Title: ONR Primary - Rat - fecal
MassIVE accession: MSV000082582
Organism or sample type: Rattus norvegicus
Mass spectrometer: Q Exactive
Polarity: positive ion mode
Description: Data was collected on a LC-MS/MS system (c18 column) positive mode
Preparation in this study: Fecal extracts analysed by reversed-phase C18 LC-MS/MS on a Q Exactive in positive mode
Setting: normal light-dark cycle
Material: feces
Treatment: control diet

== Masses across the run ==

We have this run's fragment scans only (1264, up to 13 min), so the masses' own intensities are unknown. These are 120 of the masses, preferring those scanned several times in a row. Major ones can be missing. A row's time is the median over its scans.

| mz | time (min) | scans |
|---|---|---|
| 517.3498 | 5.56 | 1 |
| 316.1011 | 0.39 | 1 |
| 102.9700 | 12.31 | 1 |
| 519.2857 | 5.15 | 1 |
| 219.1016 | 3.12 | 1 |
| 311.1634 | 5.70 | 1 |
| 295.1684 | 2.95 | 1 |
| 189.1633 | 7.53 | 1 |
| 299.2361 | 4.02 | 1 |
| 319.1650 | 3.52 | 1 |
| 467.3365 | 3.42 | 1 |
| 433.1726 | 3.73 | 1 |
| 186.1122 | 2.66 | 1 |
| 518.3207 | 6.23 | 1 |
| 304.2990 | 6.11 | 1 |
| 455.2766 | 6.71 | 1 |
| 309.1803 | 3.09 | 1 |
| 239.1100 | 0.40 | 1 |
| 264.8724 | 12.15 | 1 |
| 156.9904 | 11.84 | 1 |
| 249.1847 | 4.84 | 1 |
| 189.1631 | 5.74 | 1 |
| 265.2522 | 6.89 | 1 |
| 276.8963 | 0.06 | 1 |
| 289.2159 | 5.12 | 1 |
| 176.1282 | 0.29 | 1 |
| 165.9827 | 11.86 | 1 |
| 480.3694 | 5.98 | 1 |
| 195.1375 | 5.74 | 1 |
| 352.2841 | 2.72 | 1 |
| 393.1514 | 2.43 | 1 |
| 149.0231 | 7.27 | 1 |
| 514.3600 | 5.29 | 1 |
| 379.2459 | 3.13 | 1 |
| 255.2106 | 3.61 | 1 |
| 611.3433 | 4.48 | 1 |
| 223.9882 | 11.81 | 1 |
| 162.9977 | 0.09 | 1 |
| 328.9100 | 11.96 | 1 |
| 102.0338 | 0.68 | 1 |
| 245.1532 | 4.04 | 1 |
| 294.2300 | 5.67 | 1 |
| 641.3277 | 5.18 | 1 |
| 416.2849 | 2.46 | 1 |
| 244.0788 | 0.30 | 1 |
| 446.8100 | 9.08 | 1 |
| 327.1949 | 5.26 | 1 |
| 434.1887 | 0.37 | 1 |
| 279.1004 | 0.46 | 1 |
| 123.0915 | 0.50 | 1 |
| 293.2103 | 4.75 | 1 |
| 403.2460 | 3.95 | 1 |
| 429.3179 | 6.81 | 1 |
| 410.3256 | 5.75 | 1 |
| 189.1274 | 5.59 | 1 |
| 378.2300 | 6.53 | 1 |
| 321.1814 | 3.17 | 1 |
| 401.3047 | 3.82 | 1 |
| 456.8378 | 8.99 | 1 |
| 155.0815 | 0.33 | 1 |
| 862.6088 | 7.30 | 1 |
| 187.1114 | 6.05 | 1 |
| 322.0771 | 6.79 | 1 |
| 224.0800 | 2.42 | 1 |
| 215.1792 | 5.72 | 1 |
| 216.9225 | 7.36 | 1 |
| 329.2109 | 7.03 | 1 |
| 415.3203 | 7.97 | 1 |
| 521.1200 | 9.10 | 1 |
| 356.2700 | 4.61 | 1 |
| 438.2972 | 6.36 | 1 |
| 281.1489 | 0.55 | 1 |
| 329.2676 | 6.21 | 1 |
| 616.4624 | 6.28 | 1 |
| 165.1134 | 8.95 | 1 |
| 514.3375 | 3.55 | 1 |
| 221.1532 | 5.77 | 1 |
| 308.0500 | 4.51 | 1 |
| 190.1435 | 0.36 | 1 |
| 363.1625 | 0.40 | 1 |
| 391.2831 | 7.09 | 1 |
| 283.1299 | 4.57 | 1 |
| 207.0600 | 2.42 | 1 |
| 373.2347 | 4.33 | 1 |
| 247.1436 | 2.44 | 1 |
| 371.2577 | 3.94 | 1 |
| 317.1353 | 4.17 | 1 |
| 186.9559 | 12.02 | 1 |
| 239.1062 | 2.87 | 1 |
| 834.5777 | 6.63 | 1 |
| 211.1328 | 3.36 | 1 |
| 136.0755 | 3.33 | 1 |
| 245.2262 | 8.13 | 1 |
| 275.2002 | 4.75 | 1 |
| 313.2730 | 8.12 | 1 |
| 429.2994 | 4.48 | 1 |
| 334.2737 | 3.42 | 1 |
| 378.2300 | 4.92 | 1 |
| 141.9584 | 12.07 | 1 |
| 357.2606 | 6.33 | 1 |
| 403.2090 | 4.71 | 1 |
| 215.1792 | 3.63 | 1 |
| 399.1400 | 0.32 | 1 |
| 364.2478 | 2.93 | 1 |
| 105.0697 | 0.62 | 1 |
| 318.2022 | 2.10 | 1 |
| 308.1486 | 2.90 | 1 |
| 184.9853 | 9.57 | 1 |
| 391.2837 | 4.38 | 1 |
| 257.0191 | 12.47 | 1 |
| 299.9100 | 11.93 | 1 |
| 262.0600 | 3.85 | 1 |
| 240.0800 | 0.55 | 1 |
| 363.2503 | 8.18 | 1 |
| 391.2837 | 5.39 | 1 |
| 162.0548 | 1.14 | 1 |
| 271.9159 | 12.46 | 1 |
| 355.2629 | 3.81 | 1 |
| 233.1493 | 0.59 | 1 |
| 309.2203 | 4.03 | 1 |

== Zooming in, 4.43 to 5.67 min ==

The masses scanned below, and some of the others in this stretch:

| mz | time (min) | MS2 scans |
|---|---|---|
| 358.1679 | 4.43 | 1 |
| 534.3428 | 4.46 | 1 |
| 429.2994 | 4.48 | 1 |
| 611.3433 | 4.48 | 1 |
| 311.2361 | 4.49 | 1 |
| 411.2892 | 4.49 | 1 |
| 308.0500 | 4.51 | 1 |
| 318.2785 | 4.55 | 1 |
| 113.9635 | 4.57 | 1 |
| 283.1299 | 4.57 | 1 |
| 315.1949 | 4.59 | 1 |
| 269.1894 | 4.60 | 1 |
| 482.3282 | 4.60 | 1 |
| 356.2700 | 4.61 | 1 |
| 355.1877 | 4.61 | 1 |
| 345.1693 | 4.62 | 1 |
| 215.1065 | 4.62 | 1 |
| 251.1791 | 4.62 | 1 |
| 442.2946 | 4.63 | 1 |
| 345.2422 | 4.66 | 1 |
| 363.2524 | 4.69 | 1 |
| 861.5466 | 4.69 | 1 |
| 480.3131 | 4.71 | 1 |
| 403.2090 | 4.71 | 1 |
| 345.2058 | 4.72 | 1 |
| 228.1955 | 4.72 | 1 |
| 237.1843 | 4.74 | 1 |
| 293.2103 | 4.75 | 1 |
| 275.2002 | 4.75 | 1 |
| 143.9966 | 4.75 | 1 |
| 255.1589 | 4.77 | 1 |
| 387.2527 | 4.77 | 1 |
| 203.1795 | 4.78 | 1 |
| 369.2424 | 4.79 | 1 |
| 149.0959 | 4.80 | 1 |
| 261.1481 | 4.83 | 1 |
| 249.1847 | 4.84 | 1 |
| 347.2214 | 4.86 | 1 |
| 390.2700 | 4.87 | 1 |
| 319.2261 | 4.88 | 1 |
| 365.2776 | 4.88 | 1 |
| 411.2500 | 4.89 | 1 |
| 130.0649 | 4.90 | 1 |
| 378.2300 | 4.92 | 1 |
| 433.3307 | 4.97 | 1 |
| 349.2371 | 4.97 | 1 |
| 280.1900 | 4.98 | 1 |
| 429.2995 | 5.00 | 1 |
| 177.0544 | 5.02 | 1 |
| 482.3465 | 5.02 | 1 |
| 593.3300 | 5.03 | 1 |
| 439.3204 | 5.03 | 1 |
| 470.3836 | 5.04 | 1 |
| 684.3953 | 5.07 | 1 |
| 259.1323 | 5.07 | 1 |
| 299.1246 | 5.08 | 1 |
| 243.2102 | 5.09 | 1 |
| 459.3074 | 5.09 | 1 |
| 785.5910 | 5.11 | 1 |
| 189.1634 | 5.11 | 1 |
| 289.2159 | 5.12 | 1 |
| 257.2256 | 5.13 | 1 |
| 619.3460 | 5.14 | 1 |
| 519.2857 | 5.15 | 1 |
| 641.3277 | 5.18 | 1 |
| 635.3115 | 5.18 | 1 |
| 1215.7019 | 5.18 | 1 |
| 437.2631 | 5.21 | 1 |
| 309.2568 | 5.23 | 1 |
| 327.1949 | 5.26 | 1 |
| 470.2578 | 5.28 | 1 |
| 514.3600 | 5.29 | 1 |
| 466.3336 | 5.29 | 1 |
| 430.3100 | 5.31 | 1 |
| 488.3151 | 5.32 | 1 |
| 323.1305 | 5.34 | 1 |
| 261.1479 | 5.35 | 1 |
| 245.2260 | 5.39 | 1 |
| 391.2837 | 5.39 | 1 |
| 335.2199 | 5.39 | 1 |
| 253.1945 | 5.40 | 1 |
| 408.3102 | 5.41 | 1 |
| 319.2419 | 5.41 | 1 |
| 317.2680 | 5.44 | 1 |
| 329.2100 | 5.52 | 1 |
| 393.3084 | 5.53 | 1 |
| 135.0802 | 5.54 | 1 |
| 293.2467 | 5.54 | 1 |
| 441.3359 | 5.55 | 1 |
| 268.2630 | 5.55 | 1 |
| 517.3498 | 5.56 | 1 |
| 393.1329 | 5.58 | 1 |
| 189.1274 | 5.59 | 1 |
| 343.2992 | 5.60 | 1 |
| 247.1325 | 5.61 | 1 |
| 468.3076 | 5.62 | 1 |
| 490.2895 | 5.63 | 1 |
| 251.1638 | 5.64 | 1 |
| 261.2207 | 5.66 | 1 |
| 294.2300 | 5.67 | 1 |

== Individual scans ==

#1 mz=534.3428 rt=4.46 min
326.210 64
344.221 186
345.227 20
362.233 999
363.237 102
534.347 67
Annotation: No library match. Formula candidates: C30H48NO7+, score 0.30.

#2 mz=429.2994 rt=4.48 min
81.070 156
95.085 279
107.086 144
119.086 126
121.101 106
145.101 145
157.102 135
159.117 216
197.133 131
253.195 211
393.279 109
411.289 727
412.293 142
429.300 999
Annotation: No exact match. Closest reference: a known compound, CC(CCCC(CO)C(=O)O)C1CCC2C3C(O)CC4CC(O)CCC4(C)C3CC(O)C12C ([M+H-2H2O]+ 431.3156), shifted by -2.0157 (-H2). That gives C27H41O4+. The formula is firmer than the structure.
Annotated peaks: 95.085: C7H11+; 107.086: C8H11+; 119.086: C9H11+; 121.101: C9H13+; 145.101: C11H13+; 157.102: C12H13+; 159.117: C12H15+; 197.133: C15H17+; 253.195: C19H25+; 393.279: C27H37O2+; 411.289: C27H39O3+; 429.300: C27H41O4+ precursor

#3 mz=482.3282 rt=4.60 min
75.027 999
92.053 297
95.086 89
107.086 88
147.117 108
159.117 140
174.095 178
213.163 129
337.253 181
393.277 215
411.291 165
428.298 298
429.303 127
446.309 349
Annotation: C27H48NO4S+; most likely C27H47NO4S as [M+H]+. No structure assigned. Confidence 0.95. Likely class: Steroids and steroid derivatives.
Structure candidates for C27H47NO4S [M+H]+, most likely first: CSCCNC(=O)CCC(C)C1CCC2C3C(O)CC4CC(O)CCC4(C)C3CC(O)C12C (45%); CSCCNC(=O)CCC(C)C1CCC2C3C(O)C(O)C4CC(O)CCC4(C)C3CCC12C (14%); CSCCNC(=O)CCC(C)C1C(O)CC2C3C(O)CC4CC(O)CCC4(C)C3CCC21C (in silico) (3%); not listed (38%)
Annotated peaks: 75.027: C3H7S+; 92.053: C3H10NS+; 95.086: C7H11+; 107.086: C8H11+; 147.117: C11H15+; 159.117: C12H15+; 174.095: C8H16NOS+; 213.163: C16H21+; 337.253: C24H33O+; 428.298: C27H42NOS+; 446.309: C27H44NO2S+

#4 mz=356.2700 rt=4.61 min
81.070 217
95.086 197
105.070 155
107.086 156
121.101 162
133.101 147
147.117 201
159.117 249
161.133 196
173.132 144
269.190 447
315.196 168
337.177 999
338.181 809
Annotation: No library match. No formula scored well. Low-mass fragments fit 173.132 C13H17+, 161.133 C12H17+, 159.117 C12H15+, 147.117 C11H15+, 133.101 C10H13+, 121.101 C9H13+, 107.086 C8H11+, 105.070 C8H9+, 95.086 C7H11+, 81.070 C6H9+.

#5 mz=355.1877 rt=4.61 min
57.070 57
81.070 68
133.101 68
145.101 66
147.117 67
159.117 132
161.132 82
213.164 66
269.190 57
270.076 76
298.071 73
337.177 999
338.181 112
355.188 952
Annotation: C20H28NaO4+; most likely C20H28O4 as [M+Na]+. No structure assigned. Confidence 0.96.
Annotated peaks: 57.070: C4H9+; 81.070: C6H9+; 133.101: C10H13+; 145.101: C11H13+; 147.117: C11H15+; 159.117: C12H15+; 161.132: C12H17+; 213.164: C16H21+; 269.190: C19H25O+; 337.177: C20H26NaO3+; 355.188: C20H28NaO4+ precursor

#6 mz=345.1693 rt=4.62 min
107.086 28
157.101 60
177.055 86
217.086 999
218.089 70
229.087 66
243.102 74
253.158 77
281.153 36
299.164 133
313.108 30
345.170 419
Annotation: The ion is C20H25O5+. Confidence 1.00. Likely class: Prenol lipids.
Annotated peaks: 157.101: C12H13+; 177.055: C10H9O3+; 217.086: C13H13O3+; 229.087: C14H13O3+; 243.102: C15H15O3+; 253.158: C18H21O+; 299.164: C19H23O3+; 345.170: C20H25O5+ precursor

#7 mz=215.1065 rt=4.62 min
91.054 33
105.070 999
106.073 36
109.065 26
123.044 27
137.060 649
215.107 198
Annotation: The ion is C14H15O2+. Confidence 1.00. Likely class: Stilbenes.
Annotated peaks: 105.070: C8H9+; 137.060: C8H9O2+; 215.107: C14H15O2+ precursor

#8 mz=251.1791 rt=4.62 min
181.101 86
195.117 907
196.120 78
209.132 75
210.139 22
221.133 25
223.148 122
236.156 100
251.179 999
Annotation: The ion is C19H23+. Confidence 0.99.
Annotated peaks: 181.101: C14H13+; 195.117: C15H15+; 209.132: C16H17+; 223.148: C17H19+; 236.156: C18H20+•; 251.179: C19H23+ precursor

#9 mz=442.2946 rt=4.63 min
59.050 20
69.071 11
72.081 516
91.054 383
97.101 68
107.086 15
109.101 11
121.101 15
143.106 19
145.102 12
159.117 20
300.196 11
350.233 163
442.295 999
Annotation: Best ion formula, uncertain: C27H40NO4+. Confidence 0.74.
Structure candidates for C27H40NO4 [M]+, most likely first: CC(C)(CC(C)(C)c1ccc(OCCOCC[N+](C)(C)Cc2ccccc2)cc1)C(=O)O (in silico) (12%); not listed (88%)
Annotated peaks: 72.081: C4H10N+; 91.054: C7H7+; 97.101: C7H13+; 350.233: C20H32NO4+; 442.295: C27H40NO4+ precursor

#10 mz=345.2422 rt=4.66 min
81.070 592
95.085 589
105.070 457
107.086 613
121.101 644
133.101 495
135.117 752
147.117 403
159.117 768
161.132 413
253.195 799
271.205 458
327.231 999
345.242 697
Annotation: Level 3: related to the [M+H-H2O]+ ion of Deoxycholic acid, CC(CCC(=O)O)C1CCC2C3CCC4CC(O)CCC4(C)C3CC(O)C12C, with -C2H6 (-30.0470 Da). Ion formula C22H33O3+. The link is tentative.
Annotated peaks: 81.070: C6H9+; 95.085: C7H11+; 105.070: C8H9+; 107.086: C8H11+; 121.101: C9H13+; 133.101: C10H13+; 135.117: C10H15+; 147.117: C11H15+; 159.117: C12H15+; 161.132: C12H17+; 327.231: C22H31O2+; 345.242: C22H33O3+ precursor

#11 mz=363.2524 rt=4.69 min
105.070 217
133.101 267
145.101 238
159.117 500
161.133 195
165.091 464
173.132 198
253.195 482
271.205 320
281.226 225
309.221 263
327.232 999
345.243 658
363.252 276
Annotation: C22H35O4+; most likely C22H34O4 as [M+H]+. No structure assigned. Confidence 0.83. Likely class: Steroids and steroid derivatives.
Structure candidates, most likely first: Dinorhyocholic acid, CC(C(=O)O)C1CCC2C3C(O)C(O)C4CC(O)CCC4(C)C3CCC12C as [M+H-H2O]+ (12%); CC1C(=O)OC2CC3C4CCC5CC(O)C(O)CC5(C)C4CCC3(C)C21 as [M+H]+ (9%); CC(C(=O)O)C1CCC2C3CCC4CC(O)CCC4(C)C3C(=O)CC12C as [M+H]+ (8%); Dinoravicholic acid, CC(C(=O)O)C1C(O)CC2C3C(O)CC4CC(O)CCC4(C)C3CCC21C as [M+H-H2O]+ (7%); not listed (64%)
Annotated peaks: 105.070: C8H9+; 133.101: C10H13+; 145.101: C11H13+; 159.117: C12H15+; 161.133: C12H17+; 165.091: C10H13O2+; 173.132: C13H17+; 253.195: C19H25+; 271.205: C19H27O+; 281.226: C21H29+; 309.221: C22H29O+; 327.232: C22H31O2+; 345.243: C22H33O3+; 363.252: C22H35O4+ precursor

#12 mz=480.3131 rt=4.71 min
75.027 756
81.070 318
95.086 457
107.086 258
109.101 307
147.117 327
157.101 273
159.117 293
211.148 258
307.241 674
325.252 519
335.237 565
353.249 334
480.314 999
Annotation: The ion is C27H46NO4S+. Confidence 0.97. Likely class: Steroids and steroid derivatives.
Annotated peaks: 75.027: C3H7S+; 81.070: C6H9+; 95.086: C7H11+; 107.086: C8H11+; 109.101: C8H13+; 147.117: C11H15+; 157.101: C12H13+; 159.117: C12H15+; 211.148: C16H19+; 325.252: C23H33O+; 335.237: C24H31O+; 353.249: C24H33O2+; 480.314: C27H46NO4S+ precursor

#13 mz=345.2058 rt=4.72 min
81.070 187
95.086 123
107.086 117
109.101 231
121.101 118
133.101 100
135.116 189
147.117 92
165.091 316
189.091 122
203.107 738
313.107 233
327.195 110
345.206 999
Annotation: The ion is C21H29O4+. Confidence 1.00.
Annotated peaks: 81.070: C6H9+; 95.086: C7H11+; 107.086: C8H11+; 109.101: C8H13+; 121.101: C9H13+; 133.101: C10H13+; 135.116: C10H15+; 147.117: C11H15+; 165.091: C10H13O2+; 189.091: C12H13O2+; 203.107: C13H15O2+; 327.195: C21H27O3+; 345.206: C21H29O4+ precursor

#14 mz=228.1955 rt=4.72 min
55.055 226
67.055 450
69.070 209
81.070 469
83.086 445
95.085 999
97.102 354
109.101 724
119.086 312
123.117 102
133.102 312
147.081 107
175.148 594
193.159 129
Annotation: The ion is C13H26NO2+. Confidence 1.00.
Annotated peaks: 55.055: C4H7+; 67.055: C5H7+; 69.070: C5H9+; 81.070: C6H9+; 83.086: C6H11+; 95.085: C7H11+; 97.102: C7H13+; 109.101: C8H13+; 119.086: C9H11+; 123.117: C9H15+; 133.102: C10H13+; 175.148: C13H19+; 193.159: C13H21O+

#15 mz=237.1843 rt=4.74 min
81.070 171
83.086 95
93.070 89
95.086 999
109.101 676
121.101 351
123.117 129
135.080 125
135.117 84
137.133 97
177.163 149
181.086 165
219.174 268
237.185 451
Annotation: The ion is C15H25O2+. Confidence 1.00.
Structure candidates for C15H24O2 [M+H]+, most likely first: farnesoic acid, CC(C)=CCCC(C)=CCCC(C)=CC(=O)O (8%); Sanghuanglin, C=C1CCCC(C)(C)C1CCC(C)=CC(=O)O (5%); not listed (87%)
Annotated peaks: 81.070: C6H9+; 83.086: C6H11+; 93.070: C7H9+; 95.086: C7H11+; 109.101: C8H13+; 121.101: C9H13+; 123.117: C9H15+; 135.080: C9H11O+; 135.117: C10H15+; 137.133: C10H17+; 177.163: C13H21+; 219.174: C15H23O+; 237.185: C15H25O2+ precursor

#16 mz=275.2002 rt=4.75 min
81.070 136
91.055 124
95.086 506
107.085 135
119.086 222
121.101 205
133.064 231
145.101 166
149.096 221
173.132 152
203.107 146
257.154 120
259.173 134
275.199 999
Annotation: The ion is C18H27O2+. Confidence 0.99.
Annotated peaks: 81.070: C6H9+; 91.055: C7H7+; 95.086: C7H11+; 107.085: C8H11+; 119.086: C9H11+; 121.101: C9H13+; 133.064: C9H9O+; 145.101: C11H13+; 149.096: C10H13O+; 173.132: C13H17+; 203.107: C13H15O2+; 275.199: C18H27O2+ precursor

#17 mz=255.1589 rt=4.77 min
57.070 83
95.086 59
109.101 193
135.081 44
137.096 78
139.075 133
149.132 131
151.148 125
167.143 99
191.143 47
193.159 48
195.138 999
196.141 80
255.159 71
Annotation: The ion is C14H23O4+. Confidence 0.99.
Annotated peaks: 57.070: C4H9+; 95.086: C7H11+; 109.101: C8H13+; 135.081: C9H11O+; 137.096: C9H13O+; 139.075: C8H11O2+; 149.132: C11H17+; 151.148: C11H19+; 167.143: C11H19O+; 191.143: C13H19O+; 193.159: C13H21O+; 195.138: C12H19O2+; 255.159: C14H23O4+ precursor

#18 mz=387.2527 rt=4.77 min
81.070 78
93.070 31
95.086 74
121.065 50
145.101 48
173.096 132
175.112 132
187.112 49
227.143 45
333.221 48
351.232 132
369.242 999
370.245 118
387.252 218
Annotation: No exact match. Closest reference: Muricholic acid, CC(CCC(=O)O)C1CCC2C3C(O)C(O)C4CC(O)CCC4(C)C3CCC12C ([M+H-2H2O]+ 373.2737), shifted by +13.9793 (+O -H2). Ion formula C24H35O4+. The link is tentative.
Annotated peaks: 81.070: C6H9+; 93.070: C7H9+; 95.086: C7H11+; 121.065: C8H9O+; 145.101: C11H13+; 173.096: C12H13O+; 175.112: C12H15O+; 187.112: C13H15O+; 227.143: C16H19O+; 333.221: C24H29O+; 351.232: C24H31O2+; 369.242: C24H33O3+; 387.252: C24H35O4+ precursor

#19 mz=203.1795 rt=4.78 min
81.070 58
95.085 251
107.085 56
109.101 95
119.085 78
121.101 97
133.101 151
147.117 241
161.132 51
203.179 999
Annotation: The ion is C15H23+. Confidence 1.00.
Annotated peaks: 81.070: C6H9+; 95.085: C7H11+; 107.085: C8H11+; 109.101: C8H13+; 119.085: C9H11+; 121.101: C9H13+; 133.101: C10H13+; 147.117: C11H15+; 161.132: C12H17+; 203.179: C15H23+ precursor

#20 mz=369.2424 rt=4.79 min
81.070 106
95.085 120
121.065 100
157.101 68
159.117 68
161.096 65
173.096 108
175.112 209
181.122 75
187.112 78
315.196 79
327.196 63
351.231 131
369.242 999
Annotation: The ion is C24H33O3+. Confidence 1.00. Likely class: Steroids and steroid derivatives.
Annotated peaks: 81.070: C6H9+; 95.085: C7H11+; 121.065: C8H9O+; 157.101: C12H13+; 159.117: C12H15+; 161.096: C11H13O+; 173.096: C12H13O+; 175.112: C12H15O+; 181.122: C11H17O2+; 187.112: C13H15O+; 315.196: C20H27O3+; 327.196: C21H27O3+; 351.231: C24H31O2+; 369.242: C24H33O3+ precursor

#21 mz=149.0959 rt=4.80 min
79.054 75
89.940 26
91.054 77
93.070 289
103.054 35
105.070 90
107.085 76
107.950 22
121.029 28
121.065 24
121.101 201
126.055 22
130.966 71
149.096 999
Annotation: The ion is C10H13O+. Confidence 1.00.
Annotated peaks: 79.054: C6H7+; 91.054: C7H7+; 93.070: C7H9+; 103.054: C8H7+; 105.070: C8H9+; 107.085: C8H11+; 121.065: C8H9O+; 121.101: C9H13+; 149.096: C10H13O+ precursor

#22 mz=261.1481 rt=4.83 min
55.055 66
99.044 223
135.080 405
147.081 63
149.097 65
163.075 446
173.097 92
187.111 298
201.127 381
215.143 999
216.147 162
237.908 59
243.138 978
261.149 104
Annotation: The ion is C16H21O3+. Confidence 0.99.
Annotated peaks: 55.055: C4H7+; 99.044: C5H7O2+; 135.080: C9H11O+; 147.081: C10H11O+; 163.075: C10H11O2+; 173.097: C12H13O+; 187.111: C13H15O+; 201.127: C14H17O+; 215.143: C15H19O+; 243.138: C16H19O2+; 261.149: C16H21O3+ precursor

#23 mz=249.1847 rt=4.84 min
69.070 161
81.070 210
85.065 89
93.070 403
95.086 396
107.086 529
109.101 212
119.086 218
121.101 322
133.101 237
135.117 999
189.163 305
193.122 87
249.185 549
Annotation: The ion is C16H25O2+. Confidence 1.00.
Annotated peaks: 69.070: C5H9+; 81.070: C6H9+; 85.065: C5H9O+; 93.070: C7H9+; 95.086: C7H11+; 107.086: C8H11+; 109.101: C8H13+; 119.086: C9H11+; 121.101: C9H13+; 133.101: C10H13+; 135.117: C10H15+; 189.163: C14H21+; 193.122: C12H17O2+; 249.185: C16H25O2+ precursor

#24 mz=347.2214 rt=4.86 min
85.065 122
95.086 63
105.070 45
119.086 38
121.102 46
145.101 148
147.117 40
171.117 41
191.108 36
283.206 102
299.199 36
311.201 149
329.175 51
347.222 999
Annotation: The ion is C21H31O4+. Confidence 1.00. Likely class: Steroids and steroid derivatives.
Annotated peaks: 85.065: C5H9O+; 95.086: C7H11+; 105.070: C8H9+; 119.086: C9H11+; 121.102: C9H13+; 145.101: C11H13+; 147.117: C11H15+; 171.117: C13H15+; 283.206: C20H27O+; 299.199: C20H27O2+; 311.201: C21H27O2+; 347.222: C21H31O4+ precursor

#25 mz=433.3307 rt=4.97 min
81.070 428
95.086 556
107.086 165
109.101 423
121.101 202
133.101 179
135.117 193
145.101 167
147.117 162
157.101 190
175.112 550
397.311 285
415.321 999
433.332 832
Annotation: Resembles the [M+H-H2O]+ spectrum of cholestan-6-oxo-3,5-diol (LMST01010126) (CC(C)CCCC(C)C1CCC2C3CC(=O)C4(O)CC(O)CCC4(C)C3CCC12C, m/z 401.3414); the precursor differs by +O2. Ion formula C27H45O4+. Probably two more oxygens; the site is not known. Treat the relationship as a lead only.
Annotated peaks: 81.070: C6H9+; 95.086: C7H11+; 107.086: C8H11+; 109.101: C8H13+; 121.101: C9H13+; 133.101: C10H13+; 135.117: C10H15+; 145.101: C11H13+; 147.117: C11H15+; 157.101: C12H13+; 175.112: C12H15O+; 397.311: C27H41O2+; 415.321: C27H43O3+; 433.332: C27H45O4+ precursor

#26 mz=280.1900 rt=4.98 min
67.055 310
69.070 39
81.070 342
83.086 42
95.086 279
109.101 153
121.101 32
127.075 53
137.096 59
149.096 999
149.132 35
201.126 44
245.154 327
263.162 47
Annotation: The ion is C16H26NO3+. Confidence 1.00.
Annotated peaks: 67.055: C5H7+; 81.070: C6H9+; 83.086: C6H11+; 95.086: C7H11+; 109.101: C8H13+; 127.075: C7H11O2+; 137.096: C9H13O+; 149.096: C10H13O+; 245.154: C16H21O2+

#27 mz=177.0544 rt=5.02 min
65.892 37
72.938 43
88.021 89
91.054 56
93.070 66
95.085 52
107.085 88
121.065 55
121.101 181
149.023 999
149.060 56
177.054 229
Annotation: The ion is C10H9O3+. Confidence 0.96.
Structure candidates for C10H10O4 [M+H-H2O]+, most likely first: Monoethyl phthalate, CCOC(=O)c1ccccc1C(=O)O (19%); not listed (81%)
Annotated peaks: 91.054: C7H7+; 93.070: C7H9+; 121.065: C8H9O+; 149.023: C8H5O3+; 149.060: C9H9O2+; 177.054: C10H9O3+ precursor

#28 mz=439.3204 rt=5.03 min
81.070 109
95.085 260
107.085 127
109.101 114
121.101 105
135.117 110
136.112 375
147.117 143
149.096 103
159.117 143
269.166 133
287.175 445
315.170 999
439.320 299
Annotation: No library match. No formula scored well. Low-mass fragments fit 159.117 C12H15+, 149.096 C10H13O+, 147.117 C11H15+, 136.112 C9H14N+, 135.117 C10H15+, 121.101 C9H13+, 109.101 C8H13+, 107.085 C8H11+, 95.085 C7H11+, 81.070 C6H9+.

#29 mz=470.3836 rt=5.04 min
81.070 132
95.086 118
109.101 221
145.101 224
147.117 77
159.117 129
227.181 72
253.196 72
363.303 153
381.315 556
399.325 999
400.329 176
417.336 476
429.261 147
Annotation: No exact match. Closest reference: trihydroxycholestanoic acid, CC(CCCC(C)C1CCC2C3C(O)CC4CC(O)CCC4(C)C3CC(O)C12C)C(=O)O ([M+NH4]+ 468.3684), shifted by +2.0157 (+H2). Formula C27H48O5, [M+NH4]+. Probably two more hydrogens (a reduced form); the site is not known. Treat the relationship as a lead only.
Annotated peaks: 81.070: C6H9+; 95.086: C7H11+; 109.101: C8H13+; 145.101: C11H13+; 147.117: C11H15+; 159.117: C12H15+; 253.196: C19H25+; 381.315: C27H41O+; 399.325: C27H43O2+; 417.336: C27H45O3+

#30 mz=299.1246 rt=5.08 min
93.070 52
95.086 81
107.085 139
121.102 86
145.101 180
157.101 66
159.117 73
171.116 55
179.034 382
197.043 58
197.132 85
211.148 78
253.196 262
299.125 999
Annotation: The ion is C16H20NaO4+. Another ion of the same compound would help confirm this. Confidence 0.91.
Annotated peaks: 93.070: C7H9+; 95.086: C7H11+; 107.085: C8H11+; 121.102: C9H13+; 145.101: C11H13+; 157.101: C12H13+; 159.117: C12H15+; 171.116: C13H15+; 179.034: C9H7O4+; 197.132: C15H17+; 299.125: C16H20NaO4+ precursor

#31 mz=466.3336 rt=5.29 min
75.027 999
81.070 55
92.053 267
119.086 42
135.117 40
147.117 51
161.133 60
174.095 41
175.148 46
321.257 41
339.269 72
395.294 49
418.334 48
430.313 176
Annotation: C27H48NO3S+; most likely C27H47NO3S as [M+H]+. No structure assigned. Confidence 0.84. Likely class: Steroids and steroid derivatives.
Structure candidates for C27H47NO3S [M+H]+, most likely first: CSCCNC(=O)CCC(C)C1CCC2C3CCC4CC(O)CCC4(C)C3CC(O)C12C (16%); CSCCNC(=O)CCC(C)C1CCC2C3C(O)CC4CC(O)CCC4(C)C3CCC12C (11%); CSCCNC(=O)CCC(C)C1CCC2C3CC(O)C4CC(O)CCC4(C)C3CCC12C (in silico) (3%); not listed (70%)
Annotated peaks: 75.027: C3H7S+; 81.070: C6H9+; 92.053: C3H10NS+; 119.086: C9H11+; 135.117: C10H15+; 147.117: C11H15+; 161.133: C12H17+; 174.095: C8H16NOS+; 175.148: C13H19+; 321.257: C24H33+; 339.269: C24H35O+; 430.313: C27H44NOS+

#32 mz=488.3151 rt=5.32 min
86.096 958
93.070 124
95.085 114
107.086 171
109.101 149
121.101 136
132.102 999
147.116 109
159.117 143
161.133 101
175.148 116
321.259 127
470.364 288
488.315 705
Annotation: Elutes with scan 31, and together they fit one molecule, C27H47NO3S, as [M+H]+ there and [M+Na]+ here. [M+Na]+ of C27H47NO3S; a weak lead is CSCCNC(=O)CCC(C)C1CCC2C3CCC4CC(O)CCC4(C)C3CC(O)C12C or something close to it. Confidence 0.51. Likely class: Steroids and steroid derivatives. Another ion of the same compound would help confirm this.
Annotated peaks: 86.096: C5H12N+; 93.070: C7H9+; 95.085: C7H11+; 107.086: C8H11+; 109.101: C8H13+; 121.101: C9H13+; 132.102: C6H14NO2+; 147.116: C11H15+; 159.117: C12H15+; 161.133: C12H17+; 175.148: C13H19+; 488.315: C27H47NNaO3S+ precursor

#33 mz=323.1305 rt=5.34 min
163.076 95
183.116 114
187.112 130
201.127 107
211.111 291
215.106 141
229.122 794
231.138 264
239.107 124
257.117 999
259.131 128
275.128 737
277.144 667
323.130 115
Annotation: Best ion formula, uncertain: C17H23O4S+. Confidence 0.75.
Structure candidates for C17H22O4S [M+H]+, most likely first: CC(=O)SCC1=CC2CC3(O)OC(=O)C=C3C(C)(C)C2CC1 (39%); not listed (61%)
Annotated peaks: 163.076: C10H11O2+; 183.116: C14H15+; 187.112: C13H15O+; 201.127: C14H17O+; 211.111: C15H15O+; 215.106: C14H15O2+; 229.122: C15H17O2+; 231.138: C15H19O2+; 239.107: C16H15O2+; 257.117: C16H17O3+; 275.128: C16H19O4+; 277.144: C16H21O4+; 323.130: C17H23O4S+ precursor

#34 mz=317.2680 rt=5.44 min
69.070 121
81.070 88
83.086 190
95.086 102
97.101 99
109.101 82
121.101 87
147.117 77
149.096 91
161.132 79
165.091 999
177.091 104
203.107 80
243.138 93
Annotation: Best ion formula, uncertain: C18H37O4+.

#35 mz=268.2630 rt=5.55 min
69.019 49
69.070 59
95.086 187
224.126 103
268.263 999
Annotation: The ion is C17H34NO+. Confidence 0.98.
Annotated peaks: 69.070: C5H9+; 95.086: C7H11+; 268.263: C17H34NO+ precursor

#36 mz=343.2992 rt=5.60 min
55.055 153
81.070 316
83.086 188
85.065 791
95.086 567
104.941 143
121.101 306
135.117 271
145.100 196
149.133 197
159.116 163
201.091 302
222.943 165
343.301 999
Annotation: Best ion formula, uncertain: C24H39O+. Confidence 0.65.
Structure candidates, most likely first: C=CC12CCC3C(CCC4(C)C(C(C)=O)CCC34)C1CCCC(C)C2 as [M+H]+ (8%); CC(=O)C1CCC2C3CCC4CC5(CCC4(C)C3CCC12C)CC5C as [M+H]+ (6%); CC(CCCO)C1CCC2C3CC=C4CC(O)CCC4(C)C3CCC12C as [M+H-H2O]+ (5%); not listed (81%)
Annotated peaks: 55.055: C4H7+; 81.070: C6H9+; 83.086: C6H11+; 85.065: C5H9O+; 95.086: C7H11+; 121.101: C9H13+; 135.117: C10H15+; 149.133: C11H17+; 159.116: C12H15+; 343.301: C24H39O+ precursor

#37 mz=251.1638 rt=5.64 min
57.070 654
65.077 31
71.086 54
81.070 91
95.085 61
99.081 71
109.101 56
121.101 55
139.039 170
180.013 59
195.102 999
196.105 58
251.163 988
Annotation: The ion is C15H23O3+. Confidence 1.00. Likely class: Benzene and substituted derivatives.
Annotated peaks: 57.070: C4H9+; 71.086: C5H11+; 81.070: C6H9+; 95.085: C7H11+; 99.081: C6H11O+; 109.101: C8H13+; 121.101: C9H13+; 139.039: C7H7O3+; 195.102: C11H15O3+; 251.163: C15H23O3+ precursor

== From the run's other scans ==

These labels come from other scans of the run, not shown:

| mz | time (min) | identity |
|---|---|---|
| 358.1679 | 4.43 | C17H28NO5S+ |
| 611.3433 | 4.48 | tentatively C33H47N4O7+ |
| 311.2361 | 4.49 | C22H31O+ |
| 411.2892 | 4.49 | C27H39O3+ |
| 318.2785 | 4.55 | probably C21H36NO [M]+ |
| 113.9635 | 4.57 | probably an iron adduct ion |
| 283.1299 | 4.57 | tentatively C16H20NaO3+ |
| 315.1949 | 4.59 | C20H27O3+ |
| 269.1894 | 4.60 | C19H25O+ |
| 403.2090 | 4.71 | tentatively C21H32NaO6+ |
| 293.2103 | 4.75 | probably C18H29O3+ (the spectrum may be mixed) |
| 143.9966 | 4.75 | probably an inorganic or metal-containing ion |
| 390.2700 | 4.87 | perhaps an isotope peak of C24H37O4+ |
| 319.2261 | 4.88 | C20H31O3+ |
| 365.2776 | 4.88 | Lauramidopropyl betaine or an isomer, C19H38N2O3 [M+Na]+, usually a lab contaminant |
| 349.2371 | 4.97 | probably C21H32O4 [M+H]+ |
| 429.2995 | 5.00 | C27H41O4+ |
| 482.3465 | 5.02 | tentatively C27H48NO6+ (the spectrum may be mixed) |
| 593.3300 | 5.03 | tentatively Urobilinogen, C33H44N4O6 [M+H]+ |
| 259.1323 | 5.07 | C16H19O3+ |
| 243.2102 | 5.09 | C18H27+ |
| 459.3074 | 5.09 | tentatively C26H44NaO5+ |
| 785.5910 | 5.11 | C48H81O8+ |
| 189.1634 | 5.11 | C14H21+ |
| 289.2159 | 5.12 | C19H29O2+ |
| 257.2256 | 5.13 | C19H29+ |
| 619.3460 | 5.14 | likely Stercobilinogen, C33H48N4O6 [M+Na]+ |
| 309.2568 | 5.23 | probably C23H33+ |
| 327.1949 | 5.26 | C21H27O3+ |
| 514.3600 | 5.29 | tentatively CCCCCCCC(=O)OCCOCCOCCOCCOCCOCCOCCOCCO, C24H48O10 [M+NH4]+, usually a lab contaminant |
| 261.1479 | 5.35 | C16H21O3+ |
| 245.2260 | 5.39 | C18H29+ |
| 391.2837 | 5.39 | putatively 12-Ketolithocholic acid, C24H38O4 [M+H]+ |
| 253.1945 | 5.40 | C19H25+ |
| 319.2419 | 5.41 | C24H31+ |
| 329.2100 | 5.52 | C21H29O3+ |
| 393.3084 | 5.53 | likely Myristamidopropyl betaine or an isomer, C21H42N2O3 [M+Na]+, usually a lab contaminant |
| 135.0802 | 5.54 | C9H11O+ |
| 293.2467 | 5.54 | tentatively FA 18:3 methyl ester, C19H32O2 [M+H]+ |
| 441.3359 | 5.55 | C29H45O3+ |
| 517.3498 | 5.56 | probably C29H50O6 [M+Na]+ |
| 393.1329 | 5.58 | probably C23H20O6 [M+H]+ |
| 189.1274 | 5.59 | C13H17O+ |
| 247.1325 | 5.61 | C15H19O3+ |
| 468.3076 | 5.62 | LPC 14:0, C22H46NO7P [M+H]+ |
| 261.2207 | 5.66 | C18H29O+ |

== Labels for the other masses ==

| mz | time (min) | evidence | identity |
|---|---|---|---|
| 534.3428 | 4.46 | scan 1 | not assigned |
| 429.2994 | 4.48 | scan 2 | C27H41O4+ |
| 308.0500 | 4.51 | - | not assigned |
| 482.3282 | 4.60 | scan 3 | probably C27H47NO4S [M+H]+ |
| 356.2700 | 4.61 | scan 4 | not assigned |
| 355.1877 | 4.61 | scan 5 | probably C20H28O4 [M+Na]+ |
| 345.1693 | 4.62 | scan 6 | C20H25O5+ |
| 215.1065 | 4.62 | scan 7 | C14H15O2+ |
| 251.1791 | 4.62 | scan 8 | C19H23+ |
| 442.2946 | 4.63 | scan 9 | tentatively C27H40NO4+ |
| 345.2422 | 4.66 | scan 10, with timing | probably [M+H-H2O]+ of the molecule that gives 363.2524 (C22H34O4) |
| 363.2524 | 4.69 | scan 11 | probably C22H34O4 [M+H]+ |
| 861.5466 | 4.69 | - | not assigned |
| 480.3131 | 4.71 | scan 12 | C27H46NO4S+ |
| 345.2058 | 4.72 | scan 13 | C21H29O4+ |
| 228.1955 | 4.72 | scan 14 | C13H26NO2+ |
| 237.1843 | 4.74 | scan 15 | C15H25O2+ |
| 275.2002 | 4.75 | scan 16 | C18H27O2+ |
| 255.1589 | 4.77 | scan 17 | C14H23O4+ |
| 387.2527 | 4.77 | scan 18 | C24H35O4+ |
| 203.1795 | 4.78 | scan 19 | C15H23+ |
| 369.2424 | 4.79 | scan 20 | C24H33O3+ |
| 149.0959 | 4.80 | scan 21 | C10H13O+ |
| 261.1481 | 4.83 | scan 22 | C16H21O3+ |
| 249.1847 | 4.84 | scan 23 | C16H25O2+ |
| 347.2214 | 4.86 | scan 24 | C21H31O4+ |
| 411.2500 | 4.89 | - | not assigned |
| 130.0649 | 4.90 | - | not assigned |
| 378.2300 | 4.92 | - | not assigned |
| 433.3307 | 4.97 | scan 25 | C27H45O4+ |
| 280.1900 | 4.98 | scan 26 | C16H26NO3+ |
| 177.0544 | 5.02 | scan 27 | C10H9O3+ |
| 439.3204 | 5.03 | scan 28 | not assigned |
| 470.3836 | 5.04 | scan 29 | probably C27H48O5 [M+NH4]+ |
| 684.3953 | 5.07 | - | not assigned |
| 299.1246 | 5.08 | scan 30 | probably C16H20NaO4+ |
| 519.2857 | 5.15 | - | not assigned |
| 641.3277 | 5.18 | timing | probably [M+2Na-H]+ of the molecule that gives 619.3460 (likely Stercobilinogen) |
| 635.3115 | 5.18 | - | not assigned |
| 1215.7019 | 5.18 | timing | probably [2M+Na]+ of the molecule that gives 619.3460 (likely Stercobilinogen) |
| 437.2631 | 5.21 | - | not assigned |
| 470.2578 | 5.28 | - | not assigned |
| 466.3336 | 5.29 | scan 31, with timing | probably [M+H]+ of the molecule that gives 488.3151 (C27H47NO3S) |
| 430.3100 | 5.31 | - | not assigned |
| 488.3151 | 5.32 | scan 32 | tentatively CSCCNC(=O)CCC(C)C1CCC2C3CCC4CC(O)CCC4(C)C3CC(O)C12C or an isomer, C27H47NO3S [M+Na]+ |
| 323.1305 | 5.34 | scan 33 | tentatively C17H23O4S+ |
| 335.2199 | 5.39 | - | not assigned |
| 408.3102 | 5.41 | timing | probably [M+NH4]+ of the molecule that gives 391.2837 (putatively 12-Ketolithocholic acid) |
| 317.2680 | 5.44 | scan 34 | tentatively C18H37O4+ |
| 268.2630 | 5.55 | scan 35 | C17H34NO+ |
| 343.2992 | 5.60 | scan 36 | tentatively C24H39O+ |
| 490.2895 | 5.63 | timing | probably [M+Na]+ of the molecule that gives 468.3076 (LPC 14:0) |
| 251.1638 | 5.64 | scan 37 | C15H23O3+ |
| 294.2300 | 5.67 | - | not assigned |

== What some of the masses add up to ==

- At 4.69 min, 2 masses probably come from one molecule, C22H34O4: 363.2524 [M+H]+ and 345.2422 [M+H-H2O]+.
- At 5.14 min, 3 masses probably come from one molecule, likely Stercobilinogen (C33H48N4O6): 619.3460 [M+Na]+, 641.3277 [M+2Na-H]+ and 1215.7019 [2M+Na]+.
- At 5.32 min, 2 masses probably come from one molecule, tentatively CSCCNC(=O)CCC(C)C1CCC2C3CCC4CC(O)CCC4(C)C3CC(O)C12C or an isomer (C27H47NO3S): 488.3151 [M+Na]+ and 466.3336 [M+H]+.
- At 5.39 min, 2 masses probably come from one molecule, putatively 12-Ketolithocholic acid (C24H38O4): 391.2837 [M+H]+ and 408.3102 [M+NH4]+.
- At 5.62 min, 2 masses probably come from one molecule, LPC 14:0 (C22H46NO7P): 468.3076 [M+H]+ and 490.2895 [M+Na]+.